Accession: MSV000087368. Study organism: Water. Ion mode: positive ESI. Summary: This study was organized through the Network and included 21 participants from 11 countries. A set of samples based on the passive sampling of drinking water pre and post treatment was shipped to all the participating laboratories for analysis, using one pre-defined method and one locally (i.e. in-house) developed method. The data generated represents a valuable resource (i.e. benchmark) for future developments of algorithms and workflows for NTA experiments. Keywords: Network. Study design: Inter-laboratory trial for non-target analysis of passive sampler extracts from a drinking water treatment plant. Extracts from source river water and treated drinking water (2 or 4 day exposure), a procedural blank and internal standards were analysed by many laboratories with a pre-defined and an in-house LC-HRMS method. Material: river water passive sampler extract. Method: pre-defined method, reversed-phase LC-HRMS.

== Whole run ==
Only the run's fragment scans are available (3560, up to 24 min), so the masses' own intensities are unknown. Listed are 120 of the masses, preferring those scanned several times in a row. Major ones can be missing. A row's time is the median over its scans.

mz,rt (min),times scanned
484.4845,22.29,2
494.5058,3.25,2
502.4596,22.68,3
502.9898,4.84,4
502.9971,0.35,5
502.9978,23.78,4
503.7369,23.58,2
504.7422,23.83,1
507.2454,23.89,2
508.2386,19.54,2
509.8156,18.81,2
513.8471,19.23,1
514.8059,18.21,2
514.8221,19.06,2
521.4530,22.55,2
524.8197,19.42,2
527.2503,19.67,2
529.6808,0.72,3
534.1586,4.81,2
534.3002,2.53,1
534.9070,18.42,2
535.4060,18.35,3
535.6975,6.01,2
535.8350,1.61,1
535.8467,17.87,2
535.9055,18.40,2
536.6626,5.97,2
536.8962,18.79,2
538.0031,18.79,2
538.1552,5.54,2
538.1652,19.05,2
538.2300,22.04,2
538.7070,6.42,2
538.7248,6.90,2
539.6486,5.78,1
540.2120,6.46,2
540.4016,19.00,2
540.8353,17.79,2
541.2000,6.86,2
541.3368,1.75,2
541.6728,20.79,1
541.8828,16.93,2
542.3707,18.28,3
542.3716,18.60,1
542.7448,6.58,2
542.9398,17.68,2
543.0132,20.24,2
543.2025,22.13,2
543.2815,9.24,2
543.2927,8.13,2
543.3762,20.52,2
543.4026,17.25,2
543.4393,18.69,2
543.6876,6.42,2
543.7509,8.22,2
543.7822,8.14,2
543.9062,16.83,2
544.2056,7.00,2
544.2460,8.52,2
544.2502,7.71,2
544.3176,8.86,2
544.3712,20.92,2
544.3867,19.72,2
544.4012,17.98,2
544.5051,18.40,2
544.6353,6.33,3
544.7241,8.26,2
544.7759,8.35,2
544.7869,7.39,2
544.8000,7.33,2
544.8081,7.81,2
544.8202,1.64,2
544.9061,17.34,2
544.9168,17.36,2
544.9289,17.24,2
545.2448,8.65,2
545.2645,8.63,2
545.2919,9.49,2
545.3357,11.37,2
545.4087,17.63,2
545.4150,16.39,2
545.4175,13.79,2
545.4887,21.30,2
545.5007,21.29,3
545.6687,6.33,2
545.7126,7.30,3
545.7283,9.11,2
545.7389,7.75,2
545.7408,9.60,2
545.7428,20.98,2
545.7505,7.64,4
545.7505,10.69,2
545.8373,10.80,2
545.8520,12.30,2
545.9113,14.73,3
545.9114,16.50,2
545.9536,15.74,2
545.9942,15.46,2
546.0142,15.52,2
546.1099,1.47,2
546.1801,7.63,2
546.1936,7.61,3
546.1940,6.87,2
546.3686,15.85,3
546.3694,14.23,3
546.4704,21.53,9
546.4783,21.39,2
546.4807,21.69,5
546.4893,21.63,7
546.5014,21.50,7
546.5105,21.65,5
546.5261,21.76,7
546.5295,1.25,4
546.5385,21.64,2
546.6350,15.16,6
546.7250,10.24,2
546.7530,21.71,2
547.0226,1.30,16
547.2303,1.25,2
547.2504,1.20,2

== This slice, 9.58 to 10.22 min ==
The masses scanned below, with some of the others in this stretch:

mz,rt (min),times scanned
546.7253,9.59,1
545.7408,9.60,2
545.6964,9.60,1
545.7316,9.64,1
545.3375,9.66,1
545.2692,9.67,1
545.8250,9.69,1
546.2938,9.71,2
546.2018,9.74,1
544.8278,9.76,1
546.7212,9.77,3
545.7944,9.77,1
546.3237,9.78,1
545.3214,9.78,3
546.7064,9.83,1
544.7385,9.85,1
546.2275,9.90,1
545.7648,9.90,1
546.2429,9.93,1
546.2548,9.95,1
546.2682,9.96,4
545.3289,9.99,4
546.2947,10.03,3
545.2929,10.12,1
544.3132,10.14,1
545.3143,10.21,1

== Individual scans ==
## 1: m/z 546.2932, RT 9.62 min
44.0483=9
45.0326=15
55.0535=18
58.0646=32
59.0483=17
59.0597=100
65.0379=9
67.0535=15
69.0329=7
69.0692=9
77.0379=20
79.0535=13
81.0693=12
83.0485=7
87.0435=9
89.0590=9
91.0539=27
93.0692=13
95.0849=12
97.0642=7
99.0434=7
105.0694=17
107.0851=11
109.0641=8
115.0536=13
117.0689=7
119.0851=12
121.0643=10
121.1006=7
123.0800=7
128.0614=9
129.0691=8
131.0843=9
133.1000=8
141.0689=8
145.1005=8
Tentative composition C23H48NO11S+. This spectrum alone may not be enough to confirm it. (p = 0.65).
Assigned peaks: 145.1005 = C11H13+; 129.0691 = C10H9+; 123.0800 = C8H11O+; 121.1006 = C9H13+; 119.0851 = C9H11+; 115.0536 = C9H7+; 109.0641 = C7H9O+; 107.0851 = C8H11+; 105.0694 = C8H9+; 99.0434 = C5H7O2+; 97.0642 = C6H9O+; 95.0849 = C7H11+; 93.0692 = C7H9+; 91.0539 = C7H7+; 89.0590 = C4H9O2+; 87.0435 = C4H7O2+; 83.0485 = C5H7O+; 81.0693 = C6H9+; 79.0535 = C6H7+; 77.0379 = C6H5+; 69.0692 = C5H9+; 69.0329 = C4H5O+; 67.0535 = C5H7+; 65.0379 = C5H5+; 59.0483 = C3H7O+; 55.0535 = C4H7+; 45.0326 = C2H5O+

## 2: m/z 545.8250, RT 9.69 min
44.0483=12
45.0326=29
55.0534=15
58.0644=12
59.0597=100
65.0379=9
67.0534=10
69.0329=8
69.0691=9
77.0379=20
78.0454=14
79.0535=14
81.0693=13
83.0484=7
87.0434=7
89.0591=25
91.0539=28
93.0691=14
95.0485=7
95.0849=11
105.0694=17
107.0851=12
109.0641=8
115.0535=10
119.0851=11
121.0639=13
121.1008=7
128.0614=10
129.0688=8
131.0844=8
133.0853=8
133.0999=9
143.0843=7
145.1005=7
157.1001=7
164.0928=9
Low-mass fragments fit 164.0928 C7H10N5+, 91.0539 C7H7+. No confident formula. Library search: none.

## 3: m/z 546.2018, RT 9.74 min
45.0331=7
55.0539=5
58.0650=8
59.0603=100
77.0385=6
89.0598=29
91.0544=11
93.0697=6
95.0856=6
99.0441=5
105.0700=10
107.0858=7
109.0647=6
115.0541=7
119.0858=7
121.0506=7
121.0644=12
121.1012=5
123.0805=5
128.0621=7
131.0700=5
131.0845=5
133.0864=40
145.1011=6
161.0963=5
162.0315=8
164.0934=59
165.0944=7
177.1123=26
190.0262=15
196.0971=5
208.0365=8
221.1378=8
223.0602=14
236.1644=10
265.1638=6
Low-mass fragments fit 164.0934 C7H10N5+, 145.1011 C11H13+, 131.0700 C6H11O3+, 121.1012 C9H13+, 119.0858 C9H11+, 115.0541 C9H7+, 109.0647 C7H9O+, 107.0858 C8H11+, 105.0700 C8H9+, 99.0441 C5H7O2+, 95.0856 C7H11+, 93.0697 C7H9+, 91.0544 C7H7+, 89.0598 C4H9O2+, 77.0385 C6H5+, 59.0603 C2H7N2+, 58.0650 C3H8N+, 45.0331 C2H5O+. No confident formula. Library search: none.

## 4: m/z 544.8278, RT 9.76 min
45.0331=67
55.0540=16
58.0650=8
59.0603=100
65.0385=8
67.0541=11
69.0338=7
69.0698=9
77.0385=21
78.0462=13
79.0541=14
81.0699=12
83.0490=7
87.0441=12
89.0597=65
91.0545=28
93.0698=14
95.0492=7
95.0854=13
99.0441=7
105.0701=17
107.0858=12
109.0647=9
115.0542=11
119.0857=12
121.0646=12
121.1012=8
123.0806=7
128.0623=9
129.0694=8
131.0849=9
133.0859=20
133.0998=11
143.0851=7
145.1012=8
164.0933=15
Low-mass fragments fit 164.0933 C7H10N5+, 145.1012 C11H13+, 123.0806 C8H11O+, 121.1012 C9H13+, 119.0857 C9H11+, 115.0542 C9H7+, 109.0647 C7H9O+, 107.0858 C8H11+, 105.0701 C8H9+, 99.0441 C5H7O2+, 95.0854 C7H11+, 95.0492 C6H7O+, 93.0698 C7H9+, 91.0545 C7H7+, 89.0597 C4H9O2+, 87.0441 C4H7O2+, 83.0490 C5H7O+, 81.0699 C6H9+, 79.0541 C6H7+, 77.0385 C6H5+, 69.0698 C5H9+, 69.0338 C4H5O+, 67.0541 C5H7+, 65.0385 C5H5+, 59.0603 C2H7N2+, 58.0650 C3H8N+, 55.0540 C4H7+, 45.0331 C2H5O+. No confident formula. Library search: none.

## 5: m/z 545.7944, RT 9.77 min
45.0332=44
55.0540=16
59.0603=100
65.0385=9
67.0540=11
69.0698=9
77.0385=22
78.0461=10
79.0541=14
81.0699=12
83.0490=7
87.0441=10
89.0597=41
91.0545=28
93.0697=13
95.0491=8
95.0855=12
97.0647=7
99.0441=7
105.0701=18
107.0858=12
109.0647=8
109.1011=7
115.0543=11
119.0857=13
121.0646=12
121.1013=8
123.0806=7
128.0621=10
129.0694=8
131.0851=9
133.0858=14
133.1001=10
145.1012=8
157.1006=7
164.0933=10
Low-mass fragments fit 164.0933 C7H10N5+, 145.1012 C11H13+, 123.0806 C8H11O+, 121.1013 C9H13+, 119.0857 C9H11+, 115.0543 C9H7+, 109.1011 C8H13+, 109.0647 C7H9O+, 107.0858 C8H11+, 105.0701 C8H9+, 99.0441 C5H7O2+, 97.0647 C6H9O+, 95.0855 C7H11+, 95.0491 C6H7O+, 93.0697 C7H9+, 91.0545 C7H7+, 89.0597 C4H9O2+, 87.0441 C4H7O2+, 83.0490 C5H7O+, 81.0699 C6H9+, 79.0541 C6H7+, 77.0385 C6H5+, 69.0698 C5H9+, 67.0540 C5H7+, 65.0385 C5H5+, 59.0603 C2H7N2+, 55.0540 C4H7+, 45.0332 C2H5O+. No confident formula. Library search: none.

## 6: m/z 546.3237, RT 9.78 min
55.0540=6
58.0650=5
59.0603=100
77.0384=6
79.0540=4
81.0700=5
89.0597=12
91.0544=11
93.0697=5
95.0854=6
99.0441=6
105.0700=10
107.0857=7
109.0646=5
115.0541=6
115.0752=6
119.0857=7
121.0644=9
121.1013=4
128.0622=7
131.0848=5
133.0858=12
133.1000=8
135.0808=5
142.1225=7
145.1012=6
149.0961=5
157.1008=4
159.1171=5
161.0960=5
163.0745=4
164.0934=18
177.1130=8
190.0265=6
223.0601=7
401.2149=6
Low-mass fragments fit 164.0934 C7H10N5+, 145.1012 C11H13+, 142.1225 C8H16NO+, 119.0857 C9H11+, 115.0752 C6H11O2+, 115.0541 C9H7+, 109.0646 C7H9O+, 107.0857 C8H11+, 105.0700 C8H9+, 99.0441 C5H7O2+, 95.0854 C7H11+, 93.0697 C7H9+, 91.0544 C7H7+, 89.0597 C4H9O2+, 77.0384 C6H5+, 59.0603 C2H7N2+, 58.0650 C3H8N+, 55.0540 C4H7+. No confident formula. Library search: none.

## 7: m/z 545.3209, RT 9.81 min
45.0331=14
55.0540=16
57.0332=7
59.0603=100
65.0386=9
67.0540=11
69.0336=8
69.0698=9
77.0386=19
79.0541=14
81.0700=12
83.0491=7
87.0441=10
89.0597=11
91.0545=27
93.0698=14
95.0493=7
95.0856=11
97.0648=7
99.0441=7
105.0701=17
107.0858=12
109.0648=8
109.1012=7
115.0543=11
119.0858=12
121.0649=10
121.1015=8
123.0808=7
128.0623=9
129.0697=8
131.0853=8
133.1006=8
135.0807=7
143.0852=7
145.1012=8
Low-mass fragments fit 145.1012 C11H13+, 143.0852 C11H11+, 135.0807 C9H11O+, 131.0853 C10H11+, 129.0697 C10H9+, 123.0808 C8H11O+, 121.1015 C9H13+, 119.0858 C9H11+, 115.0543 C9H7+, 109.1012 C8H13+, 109.0648 C7H9O+, 107.0858 C8H11+, 105.0701 C8H9+, 99.0441 C5H7O2+, 97.0648 C6H9O+, 95.0856 C7H11+, 95.0493 C6H7O+, 93.0698 C7H9+, 91.0545 C7H7+, 89.0597 C4H9O2+, 87.0441 C4H7O2+, 83.0491 C5H7O+, 81.0700 C6H9+, 79.0541 C6H7+, 77.0386 C6H5+, 69.0698 C5H9+, 69.0336 C4H5O+, 67.0540 C5H7+, 65.0386 C5H5+, 59.0603 C2H7N2+, 57.0332 C3H5O+, 55.0540 C4H7+, 45.0331 C2H5O+. Tentative formulas, best first: C30H45N2O7+, score 0.17. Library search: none.

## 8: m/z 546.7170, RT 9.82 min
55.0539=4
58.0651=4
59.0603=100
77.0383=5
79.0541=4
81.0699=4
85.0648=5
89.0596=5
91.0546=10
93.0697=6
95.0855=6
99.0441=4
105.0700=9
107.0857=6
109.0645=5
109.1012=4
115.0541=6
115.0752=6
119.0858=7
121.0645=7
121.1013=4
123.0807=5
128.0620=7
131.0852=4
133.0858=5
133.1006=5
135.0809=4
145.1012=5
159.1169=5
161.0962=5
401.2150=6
Low-mass fragments fit 145.1012 C11H13+, 119.0858 C9H11+, 115.0752 C6H11O2+, 115.0541 C9H7+, 109.0645 C7H9O+, 107.0857 C8H11+, 105.0700 C8H9+, 95.0855 C7H11+, 93.0697 C7H9+, 91.0546 C7H7+, 77.0383 C6H5+, 59.0603 C2H7N2+. No confident formula. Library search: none.

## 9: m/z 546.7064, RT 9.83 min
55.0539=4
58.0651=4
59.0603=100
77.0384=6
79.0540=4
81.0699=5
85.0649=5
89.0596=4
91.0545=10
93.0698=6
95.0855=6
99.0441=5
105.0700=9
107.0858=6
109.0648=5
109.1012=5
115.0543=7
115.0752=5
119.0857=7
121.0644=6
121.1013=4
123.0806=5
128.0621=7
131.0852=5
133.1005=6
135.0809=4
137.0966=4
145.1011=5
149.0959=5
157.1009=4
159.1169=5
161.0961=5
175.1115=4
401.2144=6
Low-mass fragments fit 145.1011 C11H13+, 131.0852 C10H11+, 123.0806 C8H11O+, 119.0857 C9H11+, 115.0752 C6H11O2+, 115.0543 C9H7+, 107.0858 C8H11+, 105.0700 C8H9+, 99.0441 C5H7O2+, 95.0855 C7H11+, 93.0698 C7H9+, 91.0545 C7H7+, 81.0699 C6H9+, 77.0384 C6H5+, 59.0603 C2H7N2+. No confident formula. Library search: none.

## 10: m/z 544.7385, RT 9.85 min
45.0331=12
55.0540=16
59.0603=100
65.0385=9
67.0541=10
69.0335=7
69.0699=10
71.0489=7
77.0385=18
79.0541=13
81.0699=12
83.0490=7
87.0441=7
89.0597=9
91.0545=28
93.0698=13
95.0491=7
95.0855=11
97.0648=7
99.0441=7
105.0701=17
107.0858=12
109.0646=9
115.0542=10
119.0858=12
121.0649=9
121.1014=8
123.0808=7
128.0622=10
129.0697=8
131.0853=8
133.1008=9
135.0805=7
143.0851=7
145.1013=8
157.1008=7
Low-mass fragments fit 145.1013 C11H13+, 135.0805 C9H11O+, 131.0853 C10H11+, 129.0697 C10H9+, 123.0808 C8H11O+, 121.1014 C9H13+, 119.0858 C9H11+, 115.0542 C9H7+, 109.0646 C7H9O+, 107.0858 C8H11+, 105.0701 C8H9+, 99.0441 C5H7O2+, 97.0648 C6H9O+, 95.0855 C7H11+, 95.0491 C6H7O+, 93.0698 C7H9+, 91.0545 C7H7+, 89.0597 C4H9O2+, 87.0441 C4H7O2+, 83.0490 C5H7O+, 81.0699 C6H9+, 79.0541 C6H7+, 77.0385 C6H5+, 71.0489 C4H7O+, 69.0699 C5H9+, 69.0335 C4H5O+, 67.0541 C5H7+, 65.0385 C5H5+, 59.0603 C2H7N2+, 55.0540 C4H7+, 45.0331 C2H5O+. No confident formula. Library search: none.

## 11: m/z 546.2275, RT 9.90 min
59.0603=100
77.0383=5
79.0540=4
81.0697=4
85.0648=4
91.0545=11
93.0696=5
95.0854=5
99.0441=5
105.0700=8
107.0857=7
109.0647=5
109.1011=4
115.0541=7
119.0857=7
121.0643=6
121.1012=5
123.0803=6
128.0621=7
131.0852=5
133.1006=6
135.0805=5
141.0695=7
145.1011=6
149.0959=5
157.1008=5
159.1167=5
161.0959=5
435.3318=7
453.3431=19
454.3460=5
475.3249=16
Low-mass fragments fit 145.1011 C11H13+, 141.0695 C11H9+, 123.0803 C8H11O+, 121.1012 C9H13+, 119.0857 C9H11+, 115.0541 C9H7+, 109.0647 C7H9O+, 107.0857 C8H11+, 105.0700 C8H9+, 99.0441 C5H7O2+, 95.0854 C7H11+, 91.0545 C7H7+, 59.0603 C2H7N2+. No confident formula. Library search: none.

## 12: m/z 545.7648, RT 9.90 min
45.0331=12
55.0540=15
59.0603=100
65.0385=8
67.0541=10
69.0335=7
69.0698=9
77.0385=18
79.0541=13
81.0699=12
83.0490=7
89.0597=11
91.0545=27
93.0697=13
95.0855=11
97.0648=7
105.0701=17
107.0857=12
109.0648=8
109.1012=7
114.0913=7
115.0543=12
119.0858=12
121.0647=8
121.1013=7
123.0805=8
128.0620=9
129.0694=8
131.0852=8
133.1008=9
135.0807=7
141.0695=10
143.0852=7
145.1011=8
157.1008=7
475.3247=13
Low-mass fragments fit 145.1011 C11H13+, 143.0852 C11H11+, 141.0695 C11H9+, 135.0807 C9H11O+, 131.0852 C10H11+, 123.0805 C8H11O+, 121.1013 C9H13+, 119.0858 C9H11+, 115.0543 C9H7+, 114.0913 C6H12NO+, 109.1012 C8H13+, 109.0648 C7H9O+, 107.0857 C8H11+, 105.0701 C8H9+, 97.0648 C6H9O+, 95.0855 C7H11+, 93.0697 C7H9+, 91.0545 C7H7+, 89.0597 C4H9O2+, 83.0490 C5H7O+, 81.0699 C6H9+, 79.0541 C6H7+, 77.0385 C6H5+, 69.0698 C5H9+, 69.0335 C4H5O+, 67.0541 C5H7+, 65.0385 C5H5+, 59.0603 C2H7N2+, 55.0540 C4H7+, 45.0331 C2H5O+. No confident formula. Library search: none.

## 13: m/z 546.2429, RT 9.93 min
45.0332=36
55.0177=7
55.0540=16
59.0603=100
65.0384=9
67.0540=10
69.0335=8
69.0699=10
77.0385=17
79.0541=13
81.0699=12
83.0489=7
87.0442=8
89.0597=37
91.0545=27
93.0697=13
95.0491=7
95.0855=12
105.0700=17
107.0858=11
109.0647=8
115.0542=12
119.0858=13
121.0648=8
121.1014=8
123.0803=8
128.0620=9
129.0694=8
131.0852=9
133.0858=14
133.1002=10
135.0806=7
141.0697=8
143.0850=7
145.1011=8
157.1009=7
Low-mass fragments fit 157.1009 C12H13+, 145.1011 C11H13+, 141.0697 C11H9+, 135.0806 C9H11O+, 131.0852 C10H11+, 123.0803 C8H11O+, 121.1014 C9H13+, 119.0858 C9H11+, 115.0542 C9H7+, 109.0647 C7H9O+, 107.0858 C8H11+, 105.0700 C8H9+, 95.0855 C7H11+, 95.0491 C6H7O+, 93.0697 C7H9+, 91.0545 C7H7+, 89.0597 C4H9O2+, 87.0442 C4H7O2+, 83.0489 C5H7O+, 81.0699 C6H9+, 79.0541 C6H7+, 77.0385 C6H5+, 69.0699 C5H9+, 69.0335 C4H5O+, 67.0540 C5H7+, 65.0384 C5H5+, 59.0603 C2H7N2+, 55.0540 C4H7+, 55.0177 C3H3O+, 45.0332 C2H5O+. No confident formula. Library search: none.

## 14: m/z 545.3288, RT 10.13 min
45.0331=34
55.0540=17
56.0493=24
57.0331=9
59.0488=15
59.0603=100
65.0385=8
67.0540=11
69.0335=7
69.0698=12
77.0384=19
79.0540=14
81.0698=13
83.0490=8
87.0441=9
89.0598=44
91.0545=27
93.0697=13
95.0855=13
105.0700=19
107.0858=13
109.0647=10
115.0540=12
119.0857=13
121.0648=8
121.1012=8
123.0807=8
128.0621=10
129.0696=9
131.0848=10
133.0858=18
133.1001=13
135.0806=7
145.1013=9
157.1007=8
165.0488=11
Tentative composition C26H50NaO10+. This spectrum alone may not be enough to confirm it. (p = 0.54).
Candidates for C26H50O10 [M+Na]+, with the chance of each: CCCCCCCCCCCC(=O)OCCOCCOCCOCCOCCOCCOCC(=O)O: 0.29; something else: 0.71
Assigned peaks: 157.1007 = C12H13+; 145.1013 = C11H13+; 135.0806 = C9H11O+; 131.0848 = C10H11+; 129.0696 = C10H9+; 123.0807 = C8H11O+; 121.1012 = C9H13+; 119.0857 = C9H11+; 115.0540 = C9H7+; 109.0647 = C7H9O+; 107.0858 = C8H11+; 105.0700 = C8H9+; 95.0855 = C7H11+; 93.0697 = C7H9+; 91.0545 = C7H7+; 89.0598 = C4H9O2+; 87.0441 = C4H7O2+; 83.0490 = C5H7O+; 81.0698 = C6H9+; 79.0540 = C6H7+; 77.0384 = C6H5+; 69.0698 = C5H9+; 69.0335 = C4H5O+; 67.0540 = C5H7+; 65.0385 = C5H5+; 59.0488 = C3H7O+; 57.0331 = C3H5O+; 55.0540 = C4H7+; 45.0331 = C2H5O+

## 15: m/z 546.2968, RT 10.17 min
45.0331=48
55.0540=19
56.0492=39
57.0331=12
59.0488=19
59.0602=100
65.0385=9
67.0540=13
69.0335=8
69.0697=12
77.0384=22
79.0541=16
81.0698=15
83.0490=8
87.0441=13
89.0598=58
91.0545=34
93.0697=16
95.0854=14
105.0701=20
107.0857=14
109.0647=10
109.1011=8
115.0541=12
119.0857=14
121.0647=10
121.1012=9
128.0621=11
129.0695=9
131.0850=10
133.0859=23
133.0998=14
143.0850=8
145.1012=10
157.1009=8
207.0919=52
Low-mass fragments fit 157.1009 C12H13+, 145.1012 C11H13+, 121.1012 C9H13+, 119.0857 C9H11+, 115.0541 C9H7+, 109.1011 C8H13+, 109.0647 C7H9O+, 107.0857 C8H11+, 105.0701 C8H9+, 95.0854 C7H11+, 93.0697 C7H9+, 91.0545 C7H7+, 89.0598 C4H9O2+, 87.0441 C4H7O2+, 83.0490 C5H7O+, 81.0698 C6H9+, 79.0541 C6H7+, 77.0384 C6H5+, 69.0697 C5H9+, 69.0335 C4H5O+, 67.0540 C5H7+, 65.0385 C5H5+, 59.0602 C2H7N2+, 59.0488 C3H7O+, 57.0331 C3H5O+, 56.0492 C3H6N+, 55.0540 C4H7+, 45.0331 C2H5O+. No confident formula. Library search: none.

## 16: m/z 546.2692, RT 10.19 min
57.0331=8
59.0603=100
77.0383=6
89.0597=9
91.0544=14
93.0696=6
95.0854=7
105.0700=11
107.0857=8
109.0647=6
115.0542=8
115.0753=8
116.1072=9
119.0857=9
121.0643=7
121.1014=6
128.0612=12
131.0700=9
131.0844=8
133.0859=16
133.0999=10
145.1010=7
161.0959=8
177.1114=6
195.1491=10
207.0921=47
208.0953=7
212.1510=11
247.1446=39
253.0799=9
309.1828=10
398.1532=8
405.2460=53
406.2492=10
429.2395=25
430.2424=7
Tentative composition C29H40NO9+. This spectrum alone may not be enough to confirm it. Much of the strong signal is not assigned to this ion.

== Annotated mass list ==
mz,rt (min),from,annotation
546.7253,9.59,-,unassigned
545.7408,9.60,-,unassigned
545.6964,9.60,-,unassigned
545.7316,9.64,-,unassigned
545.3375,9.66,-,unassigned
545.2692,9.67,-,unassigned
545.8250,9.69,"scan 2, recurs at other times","unassigned (perhaps background, or a peak's tail)"
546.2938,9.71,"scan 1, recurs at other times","tentatively C23H48NO11S+ (perhaps background, or a peak's tail)"
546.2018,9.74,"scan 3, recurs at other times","unassigned (perhaps background, or a peak's tail)"
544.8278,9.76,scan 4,unassigned
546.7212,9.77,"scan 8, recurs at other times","unassigned (perhaps background, or a peak's tail)"
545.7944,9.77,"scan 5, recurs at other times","unassigned (perhaps background, or a peak's tail)"
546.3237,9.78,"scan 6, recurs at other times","unassigned (perhaps background, or a peak's tail)"
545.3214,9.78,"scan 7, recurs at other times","unassigned (perhaps background, or a peak's tail)"
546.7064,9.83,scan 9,unassigned
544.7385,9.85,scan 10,unassigned
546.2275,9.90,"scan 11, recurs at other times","unassigned (perhaps background, or a peak's tail)"
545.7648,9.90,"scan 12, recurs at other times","unassigned (perhaps background, or a peak's tail)"
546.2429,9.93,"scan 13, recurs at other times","unassigned (perhaps background, or a peak's tail)"
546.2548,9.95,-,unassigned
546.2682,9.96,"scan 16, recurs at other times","tentatively C29H40NO9+ (the spectrum may be mixed) (perhaps background, or a peak's tail)"
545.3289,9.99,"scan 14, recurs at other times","tentatively C26H50NaO10+ (perhaps background, or a peak's tail)"
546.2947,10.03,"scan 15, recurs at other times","unassigned (perhaps background, or a peak's tail)"
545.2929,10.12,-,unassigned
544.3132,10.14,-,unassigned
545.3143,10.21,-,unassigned